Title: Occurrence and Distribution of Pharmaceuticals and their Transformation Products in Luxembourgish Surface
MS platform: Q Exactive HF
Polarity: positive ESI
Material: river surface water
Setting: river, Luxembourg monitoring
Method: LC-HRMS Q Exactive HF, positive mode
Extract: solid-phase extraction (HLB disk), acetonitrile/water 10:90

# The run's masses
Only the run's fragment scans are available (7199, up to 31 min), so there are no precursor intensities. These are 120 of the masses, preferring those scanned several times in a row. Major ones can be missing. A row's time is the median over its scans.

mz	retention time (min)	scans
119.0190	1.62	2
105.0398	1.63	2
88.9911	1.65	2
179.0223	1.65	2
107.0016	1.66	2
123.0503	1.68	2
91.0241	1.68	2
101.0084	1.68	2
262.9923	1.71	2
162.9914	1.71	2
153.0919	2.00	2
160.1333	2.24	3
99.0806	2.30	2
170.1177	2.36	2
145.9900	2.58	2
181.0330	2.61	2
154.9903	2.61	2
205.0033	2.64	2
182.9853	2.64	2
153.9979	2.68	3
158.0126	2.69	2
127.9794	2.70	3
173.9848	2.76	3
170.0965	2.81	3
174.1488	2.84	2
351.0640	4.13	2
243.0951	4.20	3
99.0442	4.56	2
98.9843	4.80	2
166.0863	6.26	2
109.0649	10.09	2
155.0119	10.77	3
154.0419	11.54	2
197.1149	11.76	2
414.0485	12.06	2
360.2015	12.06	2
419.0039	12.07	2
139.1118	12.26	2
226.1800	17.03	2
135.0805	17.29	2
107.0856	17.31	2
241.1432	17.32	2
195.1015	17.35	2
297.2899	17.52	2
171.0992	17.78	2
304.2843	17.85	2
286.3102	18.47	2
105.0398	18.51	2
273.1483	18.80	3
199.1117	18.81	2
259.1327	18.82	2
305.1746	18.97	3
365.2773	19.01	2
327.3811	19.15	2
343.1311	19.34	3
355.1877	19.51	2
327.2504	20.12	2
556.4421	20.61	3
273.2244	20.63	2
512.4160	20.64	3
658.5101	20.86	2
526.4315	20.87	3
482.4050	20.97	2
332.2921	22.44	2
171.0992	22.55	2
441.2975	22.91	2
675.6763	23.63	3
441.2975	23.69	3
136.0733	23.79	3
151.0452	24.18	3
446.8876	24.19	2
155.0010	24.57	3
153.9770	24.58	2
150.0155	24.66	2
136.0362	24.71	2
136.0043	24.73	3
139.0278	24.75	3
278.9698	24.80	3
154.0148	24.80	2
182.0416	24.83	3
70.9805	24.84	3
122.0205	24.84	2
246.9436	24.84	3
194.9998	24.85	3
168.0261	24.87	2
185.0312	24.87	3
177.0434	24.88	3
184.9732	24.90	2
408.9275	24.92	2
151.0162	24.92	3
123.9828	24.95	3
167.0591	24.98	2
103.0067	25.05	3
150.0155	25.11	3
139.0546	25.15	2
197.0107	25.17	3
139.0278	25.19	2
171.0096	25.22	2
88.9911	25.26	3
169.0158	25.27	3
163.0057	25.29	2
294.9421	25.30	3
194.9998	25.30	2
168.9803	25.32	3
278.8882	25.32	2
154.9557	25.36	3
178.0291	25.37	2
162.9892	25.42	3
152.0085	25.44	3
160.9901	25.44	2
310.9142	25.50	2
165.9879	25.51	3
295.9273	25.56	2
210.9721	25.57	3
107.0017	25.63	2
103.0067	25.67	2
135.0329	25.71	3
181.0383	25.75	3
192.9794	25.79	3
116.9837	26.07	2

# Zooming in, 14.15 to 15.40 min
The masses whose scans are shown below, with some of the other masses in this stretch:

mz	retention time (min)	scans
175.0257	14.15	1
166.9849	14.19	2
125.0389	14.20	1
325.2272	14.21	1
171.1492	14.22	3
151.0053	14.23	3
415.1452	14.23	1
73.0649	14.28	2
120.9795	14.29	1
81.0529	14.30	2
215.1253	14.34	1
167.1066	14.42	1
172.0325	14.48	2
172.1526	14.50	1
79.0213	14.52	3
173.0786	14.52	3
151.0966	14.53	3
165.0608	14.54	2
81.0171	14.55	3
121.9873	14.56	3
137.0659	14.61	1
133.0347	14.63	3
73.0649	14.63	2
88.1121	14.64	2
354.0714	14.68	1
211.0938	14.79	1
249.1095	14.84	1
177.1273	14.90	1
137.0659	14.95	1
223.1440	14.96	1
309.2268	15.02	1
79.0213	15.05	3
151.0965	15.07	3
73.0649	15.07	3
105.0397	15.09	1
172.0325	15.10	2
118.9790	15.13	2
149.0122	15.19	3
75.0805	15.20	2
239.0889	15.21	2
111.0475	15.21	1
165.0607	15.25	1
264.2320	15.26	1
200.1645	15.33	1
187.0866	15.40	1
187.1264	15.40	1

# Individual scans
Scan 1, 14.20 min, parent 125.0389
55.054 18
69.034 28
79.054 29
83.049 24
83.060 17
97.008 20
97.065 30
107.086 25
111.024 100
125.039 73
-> Neutral losses: C2H4 to 97.008. Formula: undetermined. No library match.

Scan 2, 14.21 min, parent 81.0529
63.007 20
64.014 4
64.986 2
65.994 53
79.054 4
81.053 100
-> Ion formula probably C5H6N+. The selected precursor is its M+1 isotope peak.

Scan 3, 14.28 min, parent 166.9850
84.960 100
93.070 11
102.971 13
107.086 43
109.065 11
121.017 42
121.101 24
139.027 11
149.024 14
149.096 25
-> Formula: undetermined. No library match.

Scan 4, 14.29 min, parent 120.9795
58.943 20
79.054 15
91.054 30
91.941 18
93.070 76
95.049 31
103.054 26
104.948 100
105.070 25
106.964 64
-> Reads as nickel adduct ion (NiC2H7O2+). Estimated probability 0.88.

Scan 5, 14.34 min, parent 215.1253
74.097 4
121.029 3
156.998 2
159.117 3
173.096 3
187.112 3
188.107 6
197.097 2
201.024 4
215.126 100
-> Low-mass fragments fit 74.097 C4H12N+. Formula: undetermined. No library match.

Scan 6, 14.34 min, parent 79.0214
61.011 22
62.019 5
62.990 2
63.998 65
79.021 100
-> Neutral losses: H2O to 61.011. [M+H]+ of C2H6OS: Dimethyl sulfoxide, C[S+](C)[O-]. Estimated probability 0.90.
Possible structures for C2H6OS [M+H]+ (probability): Dimethyl sulfoxide, C[S+](C)[O-] (90%); none of these (10%)

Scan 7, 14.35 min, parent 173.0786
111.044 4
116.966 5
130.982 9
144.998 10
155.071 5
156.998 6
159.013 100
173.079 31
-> Ion formula probably C6H14NaO4+. Another ion of the same compound would help confirm this. Some main peaks are unassigned, so the spectrum may be mixed.

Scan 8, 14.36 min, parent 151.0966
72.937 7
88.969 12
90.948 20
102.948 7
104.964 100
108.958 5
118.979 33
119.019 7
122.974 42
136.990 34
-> Likely formula C6H14O4 ([M+H]+, ion C6H15O4+). Some main peaks are unassigned, so the spectrum may be mixed.

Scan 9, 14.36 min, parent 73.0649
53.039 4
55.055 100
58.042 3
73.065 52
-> Neutral losses: H2O to 55.055. Likely formula C4H8O ([M+H]+, ion C4H9O+). Estimated probability 0.95.
Possible structures for C4H8O [M+H]+ (probability): Butanone, CCC(C)=O (47%); 2-methylpropanal, CC(C)C=O (11%); none of these (42%)

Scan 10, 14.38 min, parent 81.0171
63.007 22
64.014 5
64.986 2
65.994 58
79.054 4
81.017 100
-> Neutral losses: H2O to 63.007. Formula: undetermined. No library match.

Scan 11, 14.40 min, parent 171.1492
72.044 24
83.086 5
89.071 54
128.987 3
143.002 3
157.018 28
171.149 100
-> [M+H]+ of C9H18N2O; best candidate, uncertain: 3-Cyclohexyl-1,1-dimethylurea, CN(C)C(=O)NC1CCCCC1. Estimated probability 0.52.
Possible structures for C9H18N2O [M+H]+ (probability): 3-Cyclohexyl-1,1-dimethylurea, CN(C)C(=O)NC1CCCCC1 (52%); none of these (48%)

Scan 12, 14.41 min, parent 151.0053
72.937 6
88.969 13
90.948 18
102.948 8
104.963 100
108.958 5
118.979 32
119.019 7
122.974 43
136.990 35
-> Reads as inorganic or metal-containing ion. Estimated probability 0.80.

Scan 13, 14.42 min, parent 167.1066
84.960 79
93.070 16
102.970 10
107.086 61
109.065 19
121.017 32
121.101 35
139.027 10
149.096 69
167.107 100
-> Neutral losses: H2O to 149.096, CH2O2 to 121.101, C2H4O2 to 107.086. The ion is C10H15O2+. Estimated probability 1.00.

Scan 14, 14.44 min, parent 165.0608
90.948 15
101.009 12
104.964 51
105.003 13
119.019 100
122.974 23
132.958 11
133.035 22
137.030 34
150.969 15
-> Reads as magnesium adduct ion (MgC4H13O5+). Estimated probability 0.79.

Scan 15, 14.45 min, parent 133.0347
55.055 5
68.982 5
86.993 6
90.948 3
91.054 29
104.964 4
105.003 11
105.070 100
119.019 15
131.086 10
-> Neutral losses: C2H4 to 105.003. Formula: undetermined. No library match.

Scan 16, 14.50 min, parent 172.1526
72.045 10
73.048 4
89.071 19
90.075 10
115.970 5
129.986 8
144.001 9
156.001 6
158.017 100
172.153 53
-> The ion is C9H19N2O+. The selected precursor is its M+1 isotope peak.

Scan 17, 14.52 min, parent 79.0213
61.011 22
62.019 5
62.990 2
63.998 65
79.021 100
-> Neutral losses: H2O to 61.011. [M+H]+ of C2H6OS: Dimethyl sulfoxide, C[S+](C)[O-]. Estimated probability 0.90.
Possible structures for C2H6OS [M+H]+ (probability): Dimethyl sulfoxide, C[S+](C)[O-] (90%); none of these (10%)

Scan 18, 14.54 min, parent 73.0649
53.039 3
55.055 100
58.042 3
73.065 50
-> Neutral losses: H2O to 55.055. Likely formula C4H8O ([M+H]+, ion C4H9O+). Estimated probability 0.95.
Possible structures for C4H8O [M+H]+ (probability): Butanone, CCC(C)=O (47%); 2-methylpropanal, CC(C)C=O (11%); none of these (42%)

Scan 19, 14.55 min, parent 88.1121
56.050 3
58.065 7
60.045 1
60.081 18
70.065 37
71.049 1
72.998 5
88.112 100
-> Neutral losses: C2H4 to 60.081. Likely formula C5H13N ([M+H]+, ion C5H14N+).

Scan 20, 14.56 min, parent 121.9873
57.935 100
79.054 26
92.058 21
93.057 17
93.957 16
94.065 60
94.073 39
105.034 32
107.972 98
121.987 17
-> Neutral losses: C2H4 to 93.957. Formula: undetermined. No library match.

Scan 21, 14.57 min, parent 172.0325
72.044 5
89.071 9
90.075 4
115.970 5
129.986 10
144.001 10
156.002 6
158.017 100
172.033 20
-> Reads as metal adduct ion. Estimated probability 0.56.

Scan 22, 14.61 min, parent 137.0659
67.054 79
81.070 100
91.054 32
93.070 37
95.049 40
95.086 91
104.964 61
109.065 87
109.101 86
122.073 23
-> Formula: undetermined. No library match.

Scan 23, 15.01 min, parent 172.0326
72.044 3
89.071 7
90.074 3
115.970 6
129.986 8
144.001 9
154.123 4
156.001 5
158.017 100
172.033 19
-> Reads as metal adduct ion. Estimated probability 0.56.

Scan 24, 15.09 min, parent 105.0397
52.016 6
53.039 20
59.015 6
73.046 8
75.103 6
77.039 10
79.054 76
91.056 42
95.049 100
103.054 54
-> Formula: undetermined. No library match.

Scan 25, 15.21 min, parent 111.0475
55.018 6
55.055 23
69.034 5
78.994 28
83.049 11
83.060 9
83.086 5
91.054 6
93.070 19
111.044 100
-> Formula: undetermined. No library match.

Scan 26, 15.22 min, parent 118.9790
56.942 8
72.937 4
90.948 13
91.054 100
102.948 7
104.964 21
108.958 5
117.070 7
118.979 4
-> Neutral losses: C2H4 to 90.948. Formula: undetermined. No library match.

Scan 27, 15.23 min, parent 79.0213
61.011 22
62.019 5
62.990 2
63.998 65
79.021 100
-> Neutral losses: H2O to 61.011. [M+H]+ of C2H6OS: Dimethyl sulfoxide, C[S+](C)[O-]. Estimated probability 0.90.
Possible structures for C2H6OS [M+H]+ (probability): Dimethyl sulfoxide, C[S+](C)[O-] (90%); none of these (10%)

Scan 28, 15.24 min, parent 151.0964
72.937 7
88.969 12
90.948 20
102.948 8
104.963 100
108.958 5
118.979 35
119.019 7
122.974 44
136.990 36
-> Likely formula C6H14O4 ([M+H]+, ion C6H15O4+). Some main peaks are unassigned, so the spectrum may be mixed.

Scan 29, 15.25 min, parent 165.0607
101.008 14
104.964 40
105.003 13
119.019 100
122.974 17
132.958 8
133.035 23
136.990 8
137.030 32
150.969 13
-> Reads as magnesium adduct ion (MgC4H13O5+). Estimated probability 0.79.

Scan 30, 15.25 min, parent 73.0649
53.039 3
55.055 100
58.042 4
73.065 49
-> Neutral losses: H2O to 55.055. Likely formula C4H8O ([M+H]+, ion C4H9O+). Estimated probability 0.95. Class: Organooxygen compounds.
Possible structures for C4H8O [M+H]+ (probability): Butanone, CCC(C)=O (47%); 2-methylpropanal, CC(C)C=O (11%); none of these (42%)

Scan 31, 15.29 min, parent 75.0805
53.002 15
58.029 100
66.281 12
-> Likely formula C4H10O ([M+H]+, ion C4H11O+).

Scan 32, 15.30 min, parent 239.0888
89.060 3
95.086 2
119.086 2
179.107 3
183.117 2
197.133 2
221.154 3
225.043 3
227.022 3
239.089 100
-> The ion is C10H16NaO5+. Another ion of the same compound would help confirm this.

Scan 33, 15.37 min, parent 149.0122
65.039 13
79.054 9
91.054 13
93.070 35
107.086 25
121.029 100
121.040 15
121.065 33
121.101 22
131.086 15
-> Formula: undetermined. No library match.

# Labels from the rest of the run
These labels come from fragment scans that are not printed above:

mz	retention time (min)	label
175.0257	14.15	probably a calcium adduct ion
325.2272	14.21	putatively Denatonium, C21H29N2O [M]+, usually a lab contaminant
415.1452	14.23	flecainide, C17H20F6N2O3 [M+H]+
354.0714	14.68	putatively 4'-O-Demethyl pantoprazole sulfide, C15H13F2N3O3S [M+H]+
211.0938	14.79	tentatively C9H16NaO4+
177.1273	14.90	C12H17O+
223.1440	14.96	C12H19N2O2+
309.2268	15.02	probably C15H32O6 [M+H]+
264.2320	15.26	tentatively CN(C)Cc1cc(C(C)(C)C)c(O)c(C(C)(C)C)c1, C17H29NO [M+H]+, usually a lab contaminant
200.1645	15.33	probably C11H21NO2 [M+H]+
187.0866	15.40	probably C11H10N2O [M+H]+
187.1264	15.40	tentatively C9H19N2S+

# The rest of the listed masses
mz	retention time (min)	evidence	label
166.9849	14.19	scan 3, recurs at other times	unlabelled (perhaps background, or a peak's tail)
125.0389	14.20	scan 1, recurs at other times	unlabelled (perhaps background, or a peak's tail)
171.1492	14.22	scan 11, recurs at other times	tentatively 3-Cyclohexyl-1,1-dimethylurea, C9H18N2O [M+H]+ (perhaps background, or a peak's tail)
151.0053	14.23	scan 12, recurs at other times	probably an inorganic or metal-containing ion (perhaps background, or a peak's tail)
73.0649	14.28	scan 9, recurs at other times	probably C4H8O [M+H]+ (perhaps background, or a peak's tail)
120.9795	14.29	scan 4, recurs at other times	probably a nickel adduct ion (perhaps background, or a peak's tail)
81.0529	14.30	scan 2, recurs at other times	perhaps an isotope peak of C5H6N+ (perhaps background, or a peak's tail)
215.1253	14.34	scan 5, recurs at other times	unlabelled (perhaps background, or a peak's tail)
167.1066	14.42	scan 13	C10H15O2+
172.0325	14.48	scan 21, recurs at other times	probably a metal adduct ion (perhaps background, or a peak's tail)
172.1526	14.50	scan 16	perhaps an isotope peak of C9H19N2O+
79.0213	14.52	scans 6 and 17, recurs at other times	Dimethyl sulfoxide, C2H6OS [M+H]+, usually a lab contaminant (perhaps background, or a peak's tail)
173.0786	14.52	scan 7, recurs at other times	tentatively C6H14NaO4+ (the spectrum may be mixed) (perhaps background, or a peak's tail)
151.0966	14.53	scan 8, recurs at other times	probably C6H14O4 [M+H]+ (the spectrum may be mixed) (perhaps background, or a peak's tail)
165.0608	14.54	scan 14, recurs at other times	probably a magnesium adduct ion (perhaps background, or a peak's tail)
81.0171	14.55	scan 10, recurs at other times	unlabelled (perhaps background, or a peak's tail)
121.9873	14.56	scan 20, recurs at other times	unlabelled (perhaps background, or a peak's tail)
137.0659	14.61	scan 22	unlabelled
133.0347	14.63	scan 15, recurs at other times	unlabelled (perhaps background, or a peak's tail)
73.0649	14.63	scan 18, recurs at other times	probably C4H8O [M+H]+ (perhaps background, or a peak's tail)
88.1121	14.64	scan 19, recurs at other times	probably C5H13N [M+H]+ (perhaps background, or a peak's tail)
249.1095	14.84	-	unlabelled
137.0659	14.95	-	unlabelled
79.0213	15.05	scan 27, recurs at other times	Dimethyl sulfoxide, C2H6OS [M+H]+, usually a lab contaminant (perhaps background, or a peak's tail)
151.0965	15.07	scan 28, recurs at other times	probably C6H14O4 [M+H]+ (the spectrum may be mixed) (perhaps background, or a peak's tail)
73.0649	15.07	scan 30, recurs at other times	probably C4H8O [M+H]+ (perhaps background, or a peak's tail)
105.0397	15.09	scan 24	unlabelled
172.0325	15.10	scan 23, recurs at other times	probably a metal adduct ion (perhaps background, or a peak's tail)
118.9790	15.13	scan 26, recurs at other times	unlabelled (perhaps background, or a peak's tail)
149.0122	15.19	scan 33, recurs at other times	unlabelled (perhaps background, or a peak's tail)
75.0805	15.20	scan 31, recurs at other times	probably C4H10O [M+H]+ (perhaps background, or a peak's tail)
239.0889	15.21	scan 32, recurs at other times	probably C10H16NaO5+ (perhaps background, or a peak's tail)
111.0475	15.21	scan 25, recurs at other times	unlabelled (perhaps background, or a peak's tail)
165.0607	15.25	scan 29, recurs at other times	probably a magnesium adduct ion (perhaps background, or a peak's tail)